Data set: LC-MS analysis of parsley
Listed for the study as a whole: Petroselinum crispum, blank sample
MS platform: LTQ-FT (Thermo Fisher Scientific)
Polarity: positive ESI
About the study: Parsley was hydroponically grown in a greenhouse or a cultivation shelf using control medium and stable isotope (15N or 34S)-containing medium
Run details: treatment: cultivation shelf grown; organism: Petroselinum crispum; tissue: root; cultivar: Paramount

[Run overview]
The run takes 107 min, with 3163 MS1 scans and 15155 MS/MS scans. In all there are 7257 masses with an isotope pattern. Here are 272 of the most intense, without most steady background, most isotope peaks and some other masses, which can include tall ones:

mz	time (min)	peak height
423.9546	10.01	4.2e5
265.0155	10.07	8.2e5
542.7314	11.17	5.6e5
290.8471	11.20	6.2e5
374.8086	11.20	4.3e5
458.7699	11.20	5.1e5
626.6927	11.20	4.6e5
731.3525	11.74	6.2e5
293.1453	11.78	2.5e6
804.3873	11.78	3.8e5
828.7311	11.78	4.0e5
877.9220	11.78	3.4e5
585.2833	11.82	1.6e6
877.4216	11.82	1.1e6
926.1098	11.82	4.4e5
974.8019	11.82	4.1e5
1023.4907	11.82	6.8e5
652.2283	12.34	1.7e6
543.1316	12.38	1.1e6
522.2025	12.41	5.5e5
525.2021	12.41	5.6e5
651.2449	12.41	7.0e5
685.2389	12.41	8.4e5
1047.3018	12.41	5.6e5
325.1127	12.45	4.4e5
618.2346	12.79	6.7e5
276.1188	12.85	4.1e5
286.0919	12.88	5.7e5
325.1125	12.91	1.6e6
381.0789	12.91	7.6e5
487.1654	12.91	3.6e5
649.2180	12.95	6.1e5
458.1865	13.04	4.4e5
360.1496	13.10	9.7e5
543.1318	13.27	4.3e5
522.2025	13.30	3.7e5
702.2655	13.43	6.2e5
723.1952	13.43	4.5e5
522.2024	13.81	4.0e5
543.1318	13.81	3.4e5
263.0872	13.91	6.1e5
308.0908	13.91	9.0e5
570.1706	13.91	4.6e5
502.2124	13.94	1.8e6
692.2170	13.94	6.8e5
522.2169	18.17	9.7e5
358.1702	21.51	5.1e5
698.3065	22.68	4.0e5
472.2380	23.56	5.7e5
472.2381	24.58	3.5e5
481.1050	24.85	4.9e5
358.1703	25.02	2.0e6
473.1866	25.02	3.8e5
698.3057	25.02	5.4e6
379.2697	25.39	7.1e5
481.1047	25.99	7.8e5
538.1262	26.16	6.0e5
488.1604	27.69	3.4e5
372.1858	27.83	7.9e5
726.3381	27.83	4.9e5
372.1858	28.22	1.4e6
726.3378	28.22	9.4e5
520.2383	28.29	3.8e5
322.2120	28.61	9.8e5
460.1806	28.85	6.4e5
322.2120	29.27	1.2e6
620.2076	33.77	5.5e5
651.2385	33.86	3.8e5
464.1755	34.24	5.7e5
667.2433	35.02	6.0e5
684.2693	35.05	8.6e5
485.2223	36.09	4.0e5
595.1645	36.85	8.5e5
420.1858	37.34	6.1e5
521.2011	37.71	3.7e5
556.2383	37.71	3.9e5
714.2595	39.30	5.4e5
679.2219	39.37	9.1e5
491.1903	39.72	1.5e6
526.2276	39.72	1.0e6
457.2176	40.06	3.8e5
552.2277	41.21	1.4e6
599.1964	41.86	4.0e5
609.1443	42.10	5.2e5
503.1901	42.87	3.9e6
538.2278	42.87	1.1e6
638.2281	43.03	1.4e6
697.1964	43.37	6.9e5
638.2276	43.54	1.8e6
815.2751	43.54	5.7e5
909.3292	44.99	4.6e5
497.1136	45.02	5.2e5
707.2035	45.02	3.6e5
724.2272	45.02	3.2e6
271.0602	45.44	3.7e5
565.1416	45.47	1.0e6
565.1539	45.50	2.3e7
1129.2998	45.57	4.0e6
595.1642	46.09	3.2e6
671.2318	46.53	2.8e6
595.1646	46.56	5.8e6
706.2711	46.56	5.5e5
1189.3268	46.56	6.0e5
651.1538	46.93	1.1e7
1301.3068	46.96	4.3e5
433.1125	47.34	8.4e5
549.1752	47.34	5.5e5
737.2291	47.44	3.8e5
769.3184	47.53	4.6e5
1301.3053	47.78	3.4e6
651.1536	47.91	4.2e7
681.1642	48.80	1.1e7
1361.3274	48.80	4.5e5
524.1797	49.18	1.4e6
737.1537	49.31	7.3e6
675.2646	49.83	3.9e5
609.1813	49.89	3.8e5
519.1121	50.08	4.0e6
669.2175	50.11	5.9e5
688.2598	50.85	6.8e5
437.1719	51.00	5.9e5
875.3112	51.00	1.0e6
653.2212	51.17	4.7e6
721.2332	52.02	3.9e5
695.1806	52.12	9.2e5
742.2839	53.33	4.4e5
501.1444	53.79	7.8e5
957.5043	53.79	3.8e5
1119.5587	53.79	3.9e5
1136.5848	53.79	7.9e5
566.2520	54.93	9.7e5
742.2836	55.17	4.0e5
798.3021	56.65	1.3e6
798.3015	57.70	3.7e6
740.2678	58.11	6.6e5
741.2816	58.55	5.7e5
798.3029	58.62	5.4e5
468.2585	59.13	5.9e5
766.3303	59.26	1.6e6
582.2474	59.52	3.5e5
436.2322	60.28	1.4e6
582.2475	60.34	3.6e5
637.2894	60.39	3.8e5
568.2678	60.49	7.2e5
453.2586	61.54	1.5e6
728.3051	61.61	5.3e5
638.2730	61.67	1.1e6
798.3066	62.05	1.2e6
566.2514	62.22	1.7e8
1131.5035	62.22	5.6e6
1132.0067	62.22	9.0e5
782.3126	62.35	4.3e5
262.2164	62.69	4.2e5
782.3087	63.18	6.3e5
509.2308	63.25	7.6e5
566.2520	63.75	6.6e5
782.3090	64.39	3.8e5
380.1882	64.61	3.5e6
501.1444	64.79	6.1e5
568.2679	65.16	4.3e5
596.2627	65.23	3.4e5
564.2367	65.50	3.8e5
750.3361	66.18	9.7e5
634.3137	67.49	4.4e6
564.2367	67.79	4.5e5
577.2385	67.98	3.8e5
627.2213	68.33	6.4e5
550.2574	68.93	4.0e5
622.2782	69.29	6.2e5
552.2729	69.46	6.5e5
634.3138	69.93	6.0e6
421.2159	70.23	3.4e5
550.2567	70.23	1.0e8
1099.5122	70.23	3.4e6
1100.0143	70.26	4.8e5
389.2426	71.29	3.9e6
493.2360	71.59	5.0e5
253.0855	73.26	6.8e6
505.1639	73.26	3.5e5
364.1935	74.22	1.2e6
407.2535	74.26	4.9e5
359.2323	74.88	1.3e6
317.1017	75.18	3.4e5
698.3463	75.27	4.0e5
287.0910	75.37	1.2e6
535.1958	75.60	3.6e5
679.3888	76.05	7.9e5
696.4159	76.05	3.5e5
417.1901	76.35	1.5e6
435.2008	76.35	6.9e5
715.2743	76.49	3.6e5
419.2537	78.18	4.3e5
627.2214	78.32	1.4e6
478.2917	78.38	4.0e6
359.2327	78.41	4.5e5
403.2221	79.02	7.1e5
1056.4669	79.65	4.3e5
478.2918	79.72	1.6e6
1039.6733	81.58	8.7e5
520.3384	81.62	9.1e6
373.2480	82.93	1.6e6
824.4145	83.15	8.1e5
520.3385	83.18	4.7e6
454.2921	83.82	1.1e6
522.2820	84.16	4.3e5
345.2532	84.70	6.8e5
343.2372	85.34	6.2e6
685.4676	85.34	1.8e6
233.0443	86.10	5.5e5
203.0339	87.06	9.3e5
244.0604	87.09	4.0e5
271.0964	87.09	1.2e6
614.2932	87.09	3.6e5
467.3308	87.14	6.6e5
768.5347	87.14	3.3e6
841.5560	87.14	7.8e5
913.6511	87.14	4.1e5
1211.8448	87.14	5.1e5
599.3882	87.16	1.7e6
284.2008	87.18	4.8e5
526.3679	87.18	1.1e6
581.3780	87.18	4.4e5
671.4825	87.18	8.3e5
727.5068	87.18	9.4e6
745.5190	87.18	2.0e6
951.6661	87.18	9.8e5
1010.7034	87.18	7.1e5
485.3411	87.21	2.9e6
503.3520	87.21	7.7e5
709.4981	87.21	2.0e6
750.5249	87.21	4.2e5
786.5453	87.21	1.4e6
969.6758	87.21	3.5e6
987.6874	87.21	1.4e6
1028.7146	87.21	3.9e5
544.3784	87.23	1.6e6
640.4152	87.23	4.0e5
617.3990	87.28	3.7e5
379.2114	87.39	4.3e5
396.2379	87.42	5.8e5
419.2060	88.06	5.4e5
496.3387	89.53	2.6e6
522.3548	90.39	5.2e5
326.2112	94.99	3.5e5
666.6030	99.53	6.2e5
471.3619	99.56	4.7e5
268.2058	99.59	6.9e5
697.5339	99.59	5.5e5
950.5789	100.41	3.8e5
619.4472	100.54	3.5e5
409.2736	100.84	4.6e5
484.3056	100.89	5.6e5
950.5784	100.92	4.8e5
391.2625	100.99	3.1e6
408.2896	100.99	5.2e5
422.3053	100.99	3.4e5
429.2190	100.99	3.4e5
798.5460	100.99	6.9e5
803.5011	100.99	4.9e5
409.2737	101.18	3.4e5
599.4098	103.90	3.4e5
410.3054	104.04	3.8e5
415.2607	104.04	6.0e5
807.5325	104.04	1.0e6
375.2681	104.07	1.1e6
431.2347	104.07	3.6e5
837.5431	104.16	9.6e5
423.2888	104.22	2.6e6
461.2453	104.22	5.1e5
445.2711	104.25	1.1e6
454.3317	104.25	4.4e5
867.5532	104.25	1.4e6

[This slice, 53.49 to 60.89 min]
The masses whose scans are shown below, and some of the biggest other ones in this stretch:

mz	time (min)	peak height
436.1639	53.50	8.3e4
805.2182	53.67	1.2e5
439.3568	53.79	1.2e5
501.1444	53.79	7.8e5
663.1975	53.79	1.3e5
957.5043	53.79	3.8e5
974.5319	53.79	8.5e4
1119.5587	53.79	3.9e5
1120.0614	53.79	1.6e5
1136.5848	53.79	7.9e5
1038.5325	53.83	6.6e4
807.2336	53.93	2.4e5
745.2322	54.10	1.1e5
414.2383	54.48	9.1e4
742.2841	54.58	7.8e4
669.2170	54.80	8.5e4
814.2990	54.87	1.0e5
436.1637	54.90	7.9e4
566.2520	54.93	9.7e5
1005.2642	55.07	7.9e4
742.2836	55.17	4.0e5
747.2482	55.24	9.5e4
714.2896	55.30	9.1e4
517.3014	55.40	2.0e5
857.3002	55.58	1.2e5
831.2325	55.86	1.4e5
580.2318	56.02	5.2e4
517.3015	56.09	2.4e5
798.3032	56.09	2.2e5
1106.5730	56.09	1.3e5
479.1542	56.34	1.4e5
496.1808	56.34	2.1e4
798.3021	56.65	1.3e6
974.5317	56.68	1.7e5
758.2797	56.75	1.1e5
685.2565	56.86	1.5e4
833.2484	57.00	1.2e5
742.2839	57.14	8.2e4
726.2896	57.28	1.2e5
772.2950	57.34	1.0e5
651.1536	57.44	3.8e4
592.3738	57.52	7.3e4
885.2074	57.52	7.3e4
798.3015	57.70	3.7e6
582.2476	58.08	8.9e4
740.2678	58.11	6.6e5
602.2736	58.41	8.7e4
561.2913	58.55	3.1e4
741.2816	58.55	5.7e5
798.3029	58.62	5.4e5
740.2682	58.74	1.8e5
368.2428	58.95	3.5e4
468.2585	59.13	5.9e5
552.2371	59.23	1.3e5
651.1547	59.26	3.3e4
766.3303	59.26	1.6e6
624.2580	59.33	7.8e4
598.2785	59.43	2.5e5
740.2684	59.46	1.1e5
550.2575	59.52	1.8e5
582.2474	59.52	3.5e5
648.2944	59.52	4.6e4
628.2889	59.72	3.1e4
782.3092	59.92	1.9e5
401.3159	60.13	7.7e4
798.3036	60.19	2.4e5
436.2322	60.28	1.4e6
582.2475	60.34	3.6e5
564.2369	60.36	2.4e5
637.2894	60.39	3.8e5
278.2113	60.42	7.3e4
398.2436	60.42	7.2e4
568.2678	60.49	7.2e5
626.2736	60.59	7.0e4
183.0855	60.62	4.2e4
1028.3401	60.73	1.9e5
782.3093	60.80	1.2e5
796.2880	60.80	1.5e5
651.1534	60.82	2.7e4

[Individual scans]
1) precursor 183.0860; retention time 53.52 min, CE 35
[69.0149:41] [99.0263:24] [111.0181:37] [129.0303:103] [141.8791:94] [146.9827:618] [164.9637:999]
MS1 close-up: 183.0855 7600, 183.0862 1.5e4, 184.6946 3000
Best ion formula, uncertain: C6H15O6+. Some main peaks are unassigned, so the spectrum may be mixed.

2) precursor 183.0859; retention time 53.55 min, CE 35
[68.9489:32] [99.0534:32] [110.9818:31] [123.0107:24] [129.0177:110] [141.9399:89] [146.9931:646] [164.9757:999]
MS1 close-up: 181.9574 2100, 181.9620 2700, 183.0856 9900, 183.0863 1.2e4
Best ion formula, uncertain: C6H15O6+. Some main peaks are unassigned, so the spectrum may be mixed.

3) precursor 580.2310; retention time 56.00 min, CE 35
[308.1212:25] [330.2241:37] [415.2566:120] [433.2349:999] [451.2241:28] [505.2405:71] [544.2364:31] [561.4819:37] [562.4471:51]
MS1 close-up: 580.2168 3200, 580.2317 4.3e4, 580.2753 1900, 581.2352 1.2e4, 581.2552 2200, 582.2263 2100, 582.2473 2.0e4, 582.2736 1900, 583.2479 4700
Formula candidates: C30H39NNaO7S+, score 0.08.

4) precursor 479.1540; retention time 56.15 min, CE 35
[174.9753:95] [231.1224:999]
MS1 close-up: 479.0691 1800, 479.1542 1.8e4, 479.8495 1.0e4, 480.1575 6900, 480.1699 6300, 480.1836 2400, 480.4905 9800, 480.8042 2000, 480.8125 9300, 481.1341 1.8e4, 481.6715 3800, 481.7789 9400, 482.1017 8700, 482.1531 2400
Best ion formula, uncertain: C23H27O11+. A better scan would help confirm this.
Assigned peaks:
  231.1224: C11H19O5+

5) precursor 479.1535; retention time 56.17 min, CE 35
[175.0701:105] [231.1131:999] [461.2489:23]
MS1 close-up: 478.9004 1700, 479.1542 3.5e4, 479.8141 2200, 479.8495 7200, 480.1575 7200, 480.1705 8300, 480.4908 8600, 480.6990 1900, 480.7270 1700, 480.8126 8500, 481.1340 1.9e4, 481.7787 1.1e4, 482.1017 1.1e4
Best ion formula, uncertain: C23H27O11+. A better scan would help confirm this. Some main peaks are unassigned, so the spectrum may be mixed.

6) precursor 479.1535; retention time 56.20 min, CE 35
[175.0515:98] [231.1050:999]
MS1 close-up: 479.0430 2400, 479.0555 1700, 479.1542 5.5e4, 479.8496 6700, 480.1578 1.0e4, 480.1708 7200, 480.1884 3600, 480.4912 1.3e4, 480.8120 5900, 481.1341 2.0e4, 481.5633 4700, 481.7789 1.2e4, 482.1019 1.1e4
Best ion formula, uncertain: C23H27O11+. A better scan would help confirm this. Some main peaks are unassigned, so the spectrum may be mixed.

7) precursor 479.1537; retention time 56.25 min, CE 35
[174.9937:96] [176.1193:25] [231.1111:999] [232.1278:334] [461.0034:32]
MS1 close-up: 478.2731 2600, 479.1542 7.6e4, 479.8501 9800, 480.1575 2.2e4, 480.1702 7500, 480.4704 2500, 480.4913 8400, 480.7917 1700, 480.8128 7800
Best ion formula, uncertain: C23H27O11+. A better scan would help confirm this. Some main peaks are unassigned, so the spectrum may be mixed.

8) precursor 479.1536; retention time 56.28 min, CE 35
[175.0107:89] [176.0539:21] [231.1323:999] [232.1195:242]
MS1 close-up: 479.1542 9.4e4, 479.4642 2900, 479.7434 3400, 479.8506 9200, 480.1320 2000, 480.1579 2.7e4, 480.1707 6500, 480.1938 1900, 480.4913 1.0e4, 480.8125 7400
Best ion formula, uncertain: C23H27O11+. A better scan would help confirm this. Some main peaks are unassigned, so the spectrum may be mixed.

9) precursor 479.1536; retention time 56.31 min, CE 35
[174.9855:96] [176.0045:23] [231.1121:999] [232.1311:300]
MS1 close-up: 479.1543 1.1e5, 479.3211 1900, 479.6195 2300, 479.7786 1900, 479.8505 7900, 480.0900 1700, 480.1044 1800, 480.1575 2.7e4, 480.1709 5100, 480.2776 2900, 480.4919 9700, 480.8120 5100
Best ion formula, uncertain: C23H27O11+. A better scan would help confirm this. Some main peaks are unassigned, so the spectrum may be mixed.

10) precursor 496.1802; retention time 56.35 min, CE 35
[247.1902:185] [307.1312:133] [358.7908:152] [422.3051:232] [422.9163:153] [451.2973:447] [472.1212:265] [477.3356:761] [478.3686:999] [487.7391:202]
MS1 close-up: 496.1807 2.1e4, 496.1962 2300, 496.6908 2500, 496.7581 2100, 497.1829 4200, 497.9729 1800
Best ion formula, uncertain: C23H30NO11+. This ion alone may not settle the call. Some main peaks are unassigned, so the spectrum may be mixed.

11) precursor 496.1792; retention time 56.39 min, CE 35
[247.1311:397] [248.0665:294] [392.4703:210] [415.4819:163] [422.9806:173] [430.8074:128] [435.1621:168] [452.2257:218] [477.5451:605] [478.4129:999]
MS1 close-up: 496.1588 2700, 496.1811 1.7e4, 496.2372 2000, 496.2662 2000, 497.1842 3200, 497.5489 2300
Best ion formula, uncertain: C23H30NO11+. This ion alone may not settle the call. Some main peaks are unassigned, so the spectrum may be mixed.

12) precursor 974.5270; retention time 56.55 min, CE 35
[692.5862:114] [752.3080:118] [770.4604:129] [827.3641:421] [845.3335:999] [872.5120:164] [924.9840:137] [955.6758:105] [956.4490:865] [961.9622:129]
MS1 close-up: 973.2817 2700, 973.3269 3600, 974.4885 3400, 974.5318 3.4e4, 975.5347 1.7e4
Best ion formula, uncertain: C48H80NO19+. A better scan would help confirm this. Some main peaks are unassigned, so the spectrum may be mixed.

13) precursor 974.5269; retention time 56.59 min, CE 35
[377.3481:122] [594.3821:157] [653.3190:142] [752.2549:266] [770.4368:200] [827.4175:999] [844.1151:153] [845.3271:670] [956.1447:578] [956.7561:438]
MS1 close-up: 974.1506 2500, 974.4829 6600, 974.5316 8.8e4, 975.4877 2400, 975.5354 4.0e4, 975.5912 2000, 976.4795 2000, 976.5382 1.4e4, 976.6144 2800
Best ion formula, uncertain: C48H80NO19+. A better scan would help confirm this. Some main peaks are unassigned, so the spectrum may be mixed.

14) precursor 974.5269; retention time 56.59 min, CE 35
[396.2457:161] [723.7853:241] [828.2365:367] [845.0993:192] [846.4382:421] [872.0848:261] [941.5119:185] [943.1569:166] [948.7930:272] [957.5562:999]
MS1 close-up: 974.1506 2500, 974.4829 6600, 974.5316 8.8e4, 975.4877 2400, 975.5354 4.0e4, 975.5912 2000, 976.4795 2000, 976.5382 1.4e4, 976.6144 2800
Best ion formula, uncertain: C48H80NO19+. A better scan would help confirm this. Some main peaks are unassigned, so the spectrum may be mixed.

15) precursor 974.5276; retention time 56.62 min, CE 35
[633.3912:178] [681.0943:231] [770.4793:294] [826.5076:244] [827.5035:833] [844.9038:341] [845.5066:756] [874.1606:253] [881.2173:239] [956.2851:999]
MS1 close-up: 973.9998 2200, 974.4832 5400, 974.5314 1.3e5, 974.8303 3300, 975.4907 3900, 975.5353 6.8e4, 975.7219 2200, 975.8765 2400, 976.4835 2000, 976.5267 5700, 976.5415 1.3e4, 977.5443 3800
Best ion formula, uncertain: C48H80NO19+. A better scan would help confirm this. Some main peaks are unassigned, so the spectrum may be mixed.

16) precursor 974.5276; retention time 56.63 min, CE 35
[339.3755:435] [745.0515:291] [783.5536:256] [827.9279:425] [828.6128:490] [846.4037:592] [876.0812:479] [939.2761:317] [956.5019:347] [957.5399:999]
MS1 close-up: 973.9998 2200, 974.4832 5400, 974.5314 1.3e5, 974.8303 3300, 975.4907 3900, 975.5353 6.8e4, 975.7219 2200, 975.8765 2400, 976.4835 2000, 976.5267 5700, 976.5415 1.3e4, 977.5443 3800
Best ion formula, uncertain: C48H80NO19+. A better scan would help confirm this. Some main peaks are unassigned, so the spectrum may be mixed.

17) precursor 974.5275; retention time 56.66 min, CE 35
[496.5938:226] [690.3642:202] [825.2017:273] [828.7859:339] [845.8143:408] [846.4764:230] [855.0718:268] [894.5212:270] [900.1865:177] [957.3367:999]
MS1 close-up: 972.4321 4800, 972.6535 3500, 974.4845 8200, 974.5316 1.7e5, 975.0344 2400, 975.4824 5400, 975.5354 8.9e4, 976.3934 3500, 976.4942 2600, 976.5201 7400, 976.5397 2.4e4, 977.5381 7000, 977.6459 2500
Best ion formula, uncertain: C48H80NO19+. A better scan would help confirm this. Some main peaks are unassigned, so the spectrum may be mixed.

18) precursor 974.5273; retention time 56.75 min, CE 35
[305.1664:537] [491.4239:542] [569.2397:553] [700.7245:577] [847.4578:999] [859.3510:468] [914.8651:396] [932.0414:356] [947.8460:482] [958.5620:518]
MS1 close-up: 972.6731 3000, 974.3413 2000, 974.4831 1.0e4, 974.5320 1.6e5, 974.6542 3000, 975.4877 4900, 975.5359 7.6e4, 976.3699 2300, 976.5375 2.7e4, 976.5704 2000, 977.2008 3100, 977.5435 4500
Best ion formula, uncertain: C48H80NO19+. A better scan would help confirm this. Some main peaks are unassigned, so the spectrum may be mixed.

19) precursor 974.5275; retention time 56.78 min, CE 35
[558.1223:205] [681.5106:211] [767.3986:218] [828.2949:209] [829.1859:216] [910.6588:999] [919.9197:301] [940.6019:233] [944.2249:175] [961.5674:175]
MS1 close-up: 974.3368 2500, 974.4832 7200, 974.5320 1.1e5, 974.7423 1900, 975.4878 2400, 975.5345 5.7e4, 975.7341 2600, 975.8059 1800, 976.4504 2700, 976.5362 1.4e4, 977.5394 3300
Best ion formula, uncertain: C48H80NO19+. A better scan would help confirm this. Some main peaks are unassigned, so the spectrum may be mixed.

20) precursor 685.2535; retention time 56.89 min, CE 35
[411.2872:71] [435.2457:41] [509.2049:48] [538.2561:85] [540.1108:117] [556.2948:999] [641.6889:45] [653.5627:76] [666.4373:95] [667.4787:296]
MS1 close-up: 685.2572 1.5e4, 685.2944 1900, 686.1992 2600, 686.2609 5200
Formula candidates: C36H40F3N2O6S+, score 0.99. Top candidate: [M+H]+ of C36H39F3N2O6S.

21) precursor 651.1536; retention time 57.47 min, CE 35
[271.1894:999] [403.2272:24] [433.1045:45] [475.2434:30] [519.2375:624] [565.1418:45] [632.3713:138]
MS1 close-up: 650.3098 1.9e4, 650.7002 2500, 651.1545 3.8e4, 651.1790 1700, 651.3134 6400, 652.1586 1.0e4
Composition C29H31O17+; not identified further. A better scan would help confirm this.

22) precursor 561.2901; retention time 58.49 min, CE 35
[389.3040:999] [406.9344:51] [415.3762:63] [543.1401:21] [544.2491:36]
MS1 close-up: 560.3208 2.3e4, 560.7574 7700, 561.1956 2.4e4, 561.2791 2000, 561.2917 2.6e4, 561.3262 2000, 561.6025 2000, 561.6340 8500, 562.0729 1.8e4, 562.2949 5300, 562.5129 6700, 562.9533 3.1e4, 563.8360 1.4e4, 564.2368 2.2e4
Formula candidates: C27H45O12+, score 0.60. Top candidate: [M+H]+ of C27H44O12. The spectrum may be mixed.

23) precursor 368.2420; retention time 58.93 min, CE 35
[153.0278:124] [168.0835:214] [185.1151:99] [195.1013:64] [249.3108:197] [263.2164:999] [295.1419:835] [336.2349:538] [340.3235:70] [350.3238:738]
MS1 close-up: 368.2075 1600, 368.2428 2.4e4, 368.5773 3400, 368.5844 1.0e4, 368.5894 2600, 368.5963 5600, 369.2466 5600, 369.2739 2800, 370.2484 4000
Best ion formula, uncertain: C20H34NO5+. A better scan would help confirm this. Some main peaks are unassigned, so the spectrum may be mixed. The spectrum may be mixed.

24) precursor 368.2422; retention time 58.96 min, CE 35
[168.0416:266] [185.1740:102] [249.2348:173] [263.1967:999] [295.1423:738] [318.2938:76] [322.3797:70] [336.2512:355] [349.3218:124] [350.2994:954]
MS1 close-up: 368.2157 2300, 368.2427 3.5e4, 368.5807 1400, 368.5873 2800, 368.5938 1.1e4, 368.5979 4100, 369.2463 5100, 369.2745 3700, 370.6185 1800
Best ion formula, uncertain: C20H34NO5+. A better scan would help confirm this. Some main peaks are unassigned, so the spectrum may be mixed.

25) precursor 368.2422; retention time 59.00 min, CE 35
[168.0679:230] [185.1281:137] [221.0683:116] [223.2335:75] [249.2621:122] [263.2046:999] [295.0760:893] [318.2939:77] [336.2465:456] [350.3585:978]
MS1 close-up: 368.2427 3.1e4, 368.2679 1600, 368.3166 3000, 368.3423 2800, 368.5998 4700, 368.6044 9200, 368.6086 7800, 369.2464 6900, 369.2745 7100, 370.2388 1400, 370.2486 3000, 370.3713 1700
Best ion formula, uncertain: C20H34NO5+. A better scan would help confirm this. Some main peaks are unassigned, so the spectrum may be mixed.

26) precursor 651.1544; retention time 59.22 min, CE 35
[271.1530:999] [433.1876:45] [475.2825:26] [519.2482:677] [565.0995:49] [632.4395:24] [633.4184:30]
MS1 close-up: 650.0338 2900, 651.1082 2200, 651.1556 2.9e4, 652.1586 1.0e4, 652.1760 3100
Composition C29H31O17+; not identified further. A better scan would help confirm this.
Assigned peaks:
  271.1530: C14H23O5+
  565.0995: C28H21O13+

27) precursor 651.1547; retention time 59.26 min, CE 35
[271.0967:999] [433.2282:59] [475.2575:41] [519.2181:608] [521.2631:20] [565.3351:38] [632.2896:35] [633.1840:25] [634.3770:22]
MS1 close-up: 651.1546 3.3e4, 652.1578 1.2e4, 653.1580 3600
Composition C29H31O17+; not identified further. A better scan would help confirm this.
Assigned peaks:
  271.0967: C16H15O4+

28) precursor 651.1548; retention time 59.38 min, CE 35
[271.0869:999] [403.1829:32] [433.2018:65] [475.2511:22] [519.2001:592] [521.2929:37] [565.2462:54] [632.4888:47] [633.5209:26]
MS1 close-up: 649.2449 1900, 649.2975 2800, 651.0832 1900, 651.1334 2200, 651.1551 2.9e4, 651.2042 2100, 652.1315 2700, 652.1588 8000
Composition C29H31O17+; not identified further. A better scan would help confirm this. Some main peaks are unassigned, so the spectrum may be mixed.

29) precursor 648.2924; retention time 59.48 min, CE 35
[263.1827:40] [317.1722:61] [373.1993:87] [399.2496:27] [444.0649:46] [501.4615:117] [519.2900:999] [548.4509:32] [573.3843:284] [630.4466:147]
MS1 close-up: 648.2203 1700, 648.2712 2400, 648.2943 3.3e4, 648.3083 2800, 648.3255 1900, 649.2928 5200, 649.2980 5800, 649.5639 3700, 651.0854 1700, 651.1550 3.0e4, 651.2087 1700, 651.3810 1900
Tentatively LTC4, CCCCCC=CCC=CC=CC=CC(SCC(NC(=O)CCC(N)C(=O)O)C(=O)NCC(=O)O)C(O)CCCC(=O)O or a related isomer (C30H47N3O9S, [M+Na]+).
Assigned peaks:
  519.2900: C28H43N2O5S+ (loss of C2H4NNaO4)

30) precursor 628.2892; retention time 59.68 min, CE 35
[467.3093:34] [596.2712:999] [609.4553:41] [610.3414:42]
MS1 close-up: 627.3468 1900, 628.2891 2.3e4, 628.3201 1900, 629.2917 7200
Not annotated.

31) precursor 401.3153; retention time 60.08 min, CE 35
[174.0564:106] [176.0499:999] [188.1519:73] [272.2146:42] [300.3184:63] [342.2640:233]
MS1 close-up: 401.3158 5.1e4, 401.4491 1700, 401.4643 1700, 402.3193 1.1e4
Formula candidates: C25H41N2O2+, score 0.26.

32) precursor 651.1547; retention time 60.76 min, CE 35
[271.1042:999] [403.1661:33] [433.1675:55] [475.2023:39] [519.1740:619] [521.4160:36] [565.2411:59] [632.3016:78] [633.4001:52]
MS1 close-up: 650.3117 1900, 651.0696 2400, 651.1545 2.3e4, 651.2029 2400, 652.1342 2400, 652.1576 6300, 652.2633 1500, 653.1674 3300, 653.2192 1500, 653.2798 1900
Composition C29H31O17+; not identified further. A better scan would help confirm this.

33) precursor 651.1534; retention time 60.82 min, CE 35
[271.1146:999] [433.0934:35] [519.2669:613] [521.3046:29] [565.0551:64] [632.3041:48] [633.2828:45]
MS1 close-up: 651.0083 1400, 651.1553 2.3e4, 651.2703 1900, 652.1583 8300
Composition C29H31O17+; not identified further. A better scan would help confirm this. Some main peaks are unassigned, so the spectrum may be mixed.

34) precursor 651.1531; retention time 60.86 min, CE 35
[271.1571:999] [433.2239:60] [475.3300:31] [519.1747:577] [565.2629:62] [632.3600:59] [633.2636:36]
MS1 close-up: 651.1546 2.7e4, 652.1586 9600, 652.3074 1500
Composition C29H31O17+; not identified further. A better scan would help confirm this. Some main peaks are unassigned, so the spectrum may be mixed.

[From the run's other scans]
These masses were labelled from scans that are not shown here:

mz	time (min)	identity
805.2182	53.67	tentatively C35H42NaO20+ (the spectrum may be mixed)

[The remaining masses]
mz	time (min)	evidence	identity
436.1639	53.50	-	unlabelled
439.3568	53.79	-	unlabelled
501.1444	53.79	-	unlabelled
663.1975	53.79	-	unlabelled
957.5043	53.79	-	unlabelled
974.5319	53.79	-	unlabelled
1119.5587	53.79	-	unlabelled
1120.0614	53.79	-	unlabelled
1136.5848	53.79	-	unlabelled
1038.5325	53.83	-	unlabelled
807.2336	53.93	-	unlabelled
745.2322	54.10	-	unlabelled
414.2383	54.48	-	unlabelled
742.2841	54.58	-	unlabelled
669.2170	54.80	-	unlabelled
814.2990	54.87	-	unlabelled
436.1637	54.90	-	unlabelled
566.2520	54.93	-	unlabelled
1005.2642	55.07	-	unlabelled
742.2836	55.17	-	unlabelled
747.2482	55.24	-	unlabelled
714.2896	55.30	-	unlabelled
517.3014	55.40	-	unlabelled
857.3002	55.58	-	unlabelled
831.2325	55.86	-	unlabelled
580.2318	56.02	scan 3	unlabelled
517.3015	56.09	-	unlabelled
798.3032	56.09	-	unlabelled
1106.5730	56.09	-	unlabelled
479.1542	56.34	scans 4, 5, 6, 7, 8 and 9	tentatively C23H27O11+
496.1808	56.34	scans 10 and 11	tentatively C23H30NO11+ (the spectrum may be mixed)
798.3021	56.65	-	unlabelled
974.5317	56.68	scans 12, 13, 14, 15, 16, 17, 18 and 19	tentatively C48H80NO19+ (the spectrum may be mixed)
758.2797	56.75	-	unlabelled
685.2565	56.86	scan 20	unlabelled
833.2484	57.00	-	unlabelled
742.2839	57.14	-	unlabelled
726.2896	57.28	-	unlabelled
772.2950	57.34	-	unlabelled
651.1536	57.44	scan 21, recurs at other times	probably C29H31O17+ (perhaps background, or a peak's tail)
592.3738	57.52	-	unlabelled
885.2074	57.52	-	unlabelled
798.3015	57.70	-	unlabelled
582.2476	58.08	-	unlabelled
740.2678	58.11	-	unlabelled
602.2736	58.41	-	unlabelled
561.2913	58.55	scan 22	unlabelled
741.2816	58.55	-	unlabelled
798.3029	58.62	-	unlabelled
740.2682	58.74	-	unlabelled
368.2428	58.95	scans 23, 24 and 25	tentatively C20H34NO5+ (the spectrum may be mixed)
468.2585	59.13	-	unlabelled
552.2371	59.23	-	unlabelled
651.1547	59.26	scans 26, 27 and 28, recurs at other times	probably C29H31O17+ (perhaps background, or a peak's tail)
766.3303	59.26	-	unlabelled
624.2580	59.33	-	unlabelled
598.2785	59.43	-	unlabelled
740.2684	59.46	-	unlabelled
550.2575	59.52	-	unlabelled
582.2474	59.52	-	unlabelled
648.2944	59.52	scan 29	tentatively LTC4 or an isomer, C30H47N3O9S [M+Na]+
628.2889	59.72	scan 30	unlabelled
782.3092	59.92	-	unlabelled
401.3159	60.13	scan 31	unlabelled
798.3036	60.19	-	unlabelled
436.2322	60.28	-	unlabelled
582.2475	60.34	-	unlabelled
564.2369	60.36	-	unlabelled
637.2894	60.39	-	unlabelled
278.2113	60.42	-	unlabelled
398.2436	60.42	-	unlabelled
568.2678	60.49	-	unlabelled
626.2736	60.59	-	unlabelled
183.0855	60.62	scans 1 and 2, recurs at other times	tentatively C6H15O6+ (the spectrum may be mixed) (perhaps background, or a peak's tail)
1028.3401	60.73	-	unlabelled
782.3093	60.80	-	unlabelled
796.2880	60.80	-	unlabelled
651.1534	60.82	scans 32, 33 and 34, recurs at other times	probably C29H31O17+ (perhaps background, or a peak's tail)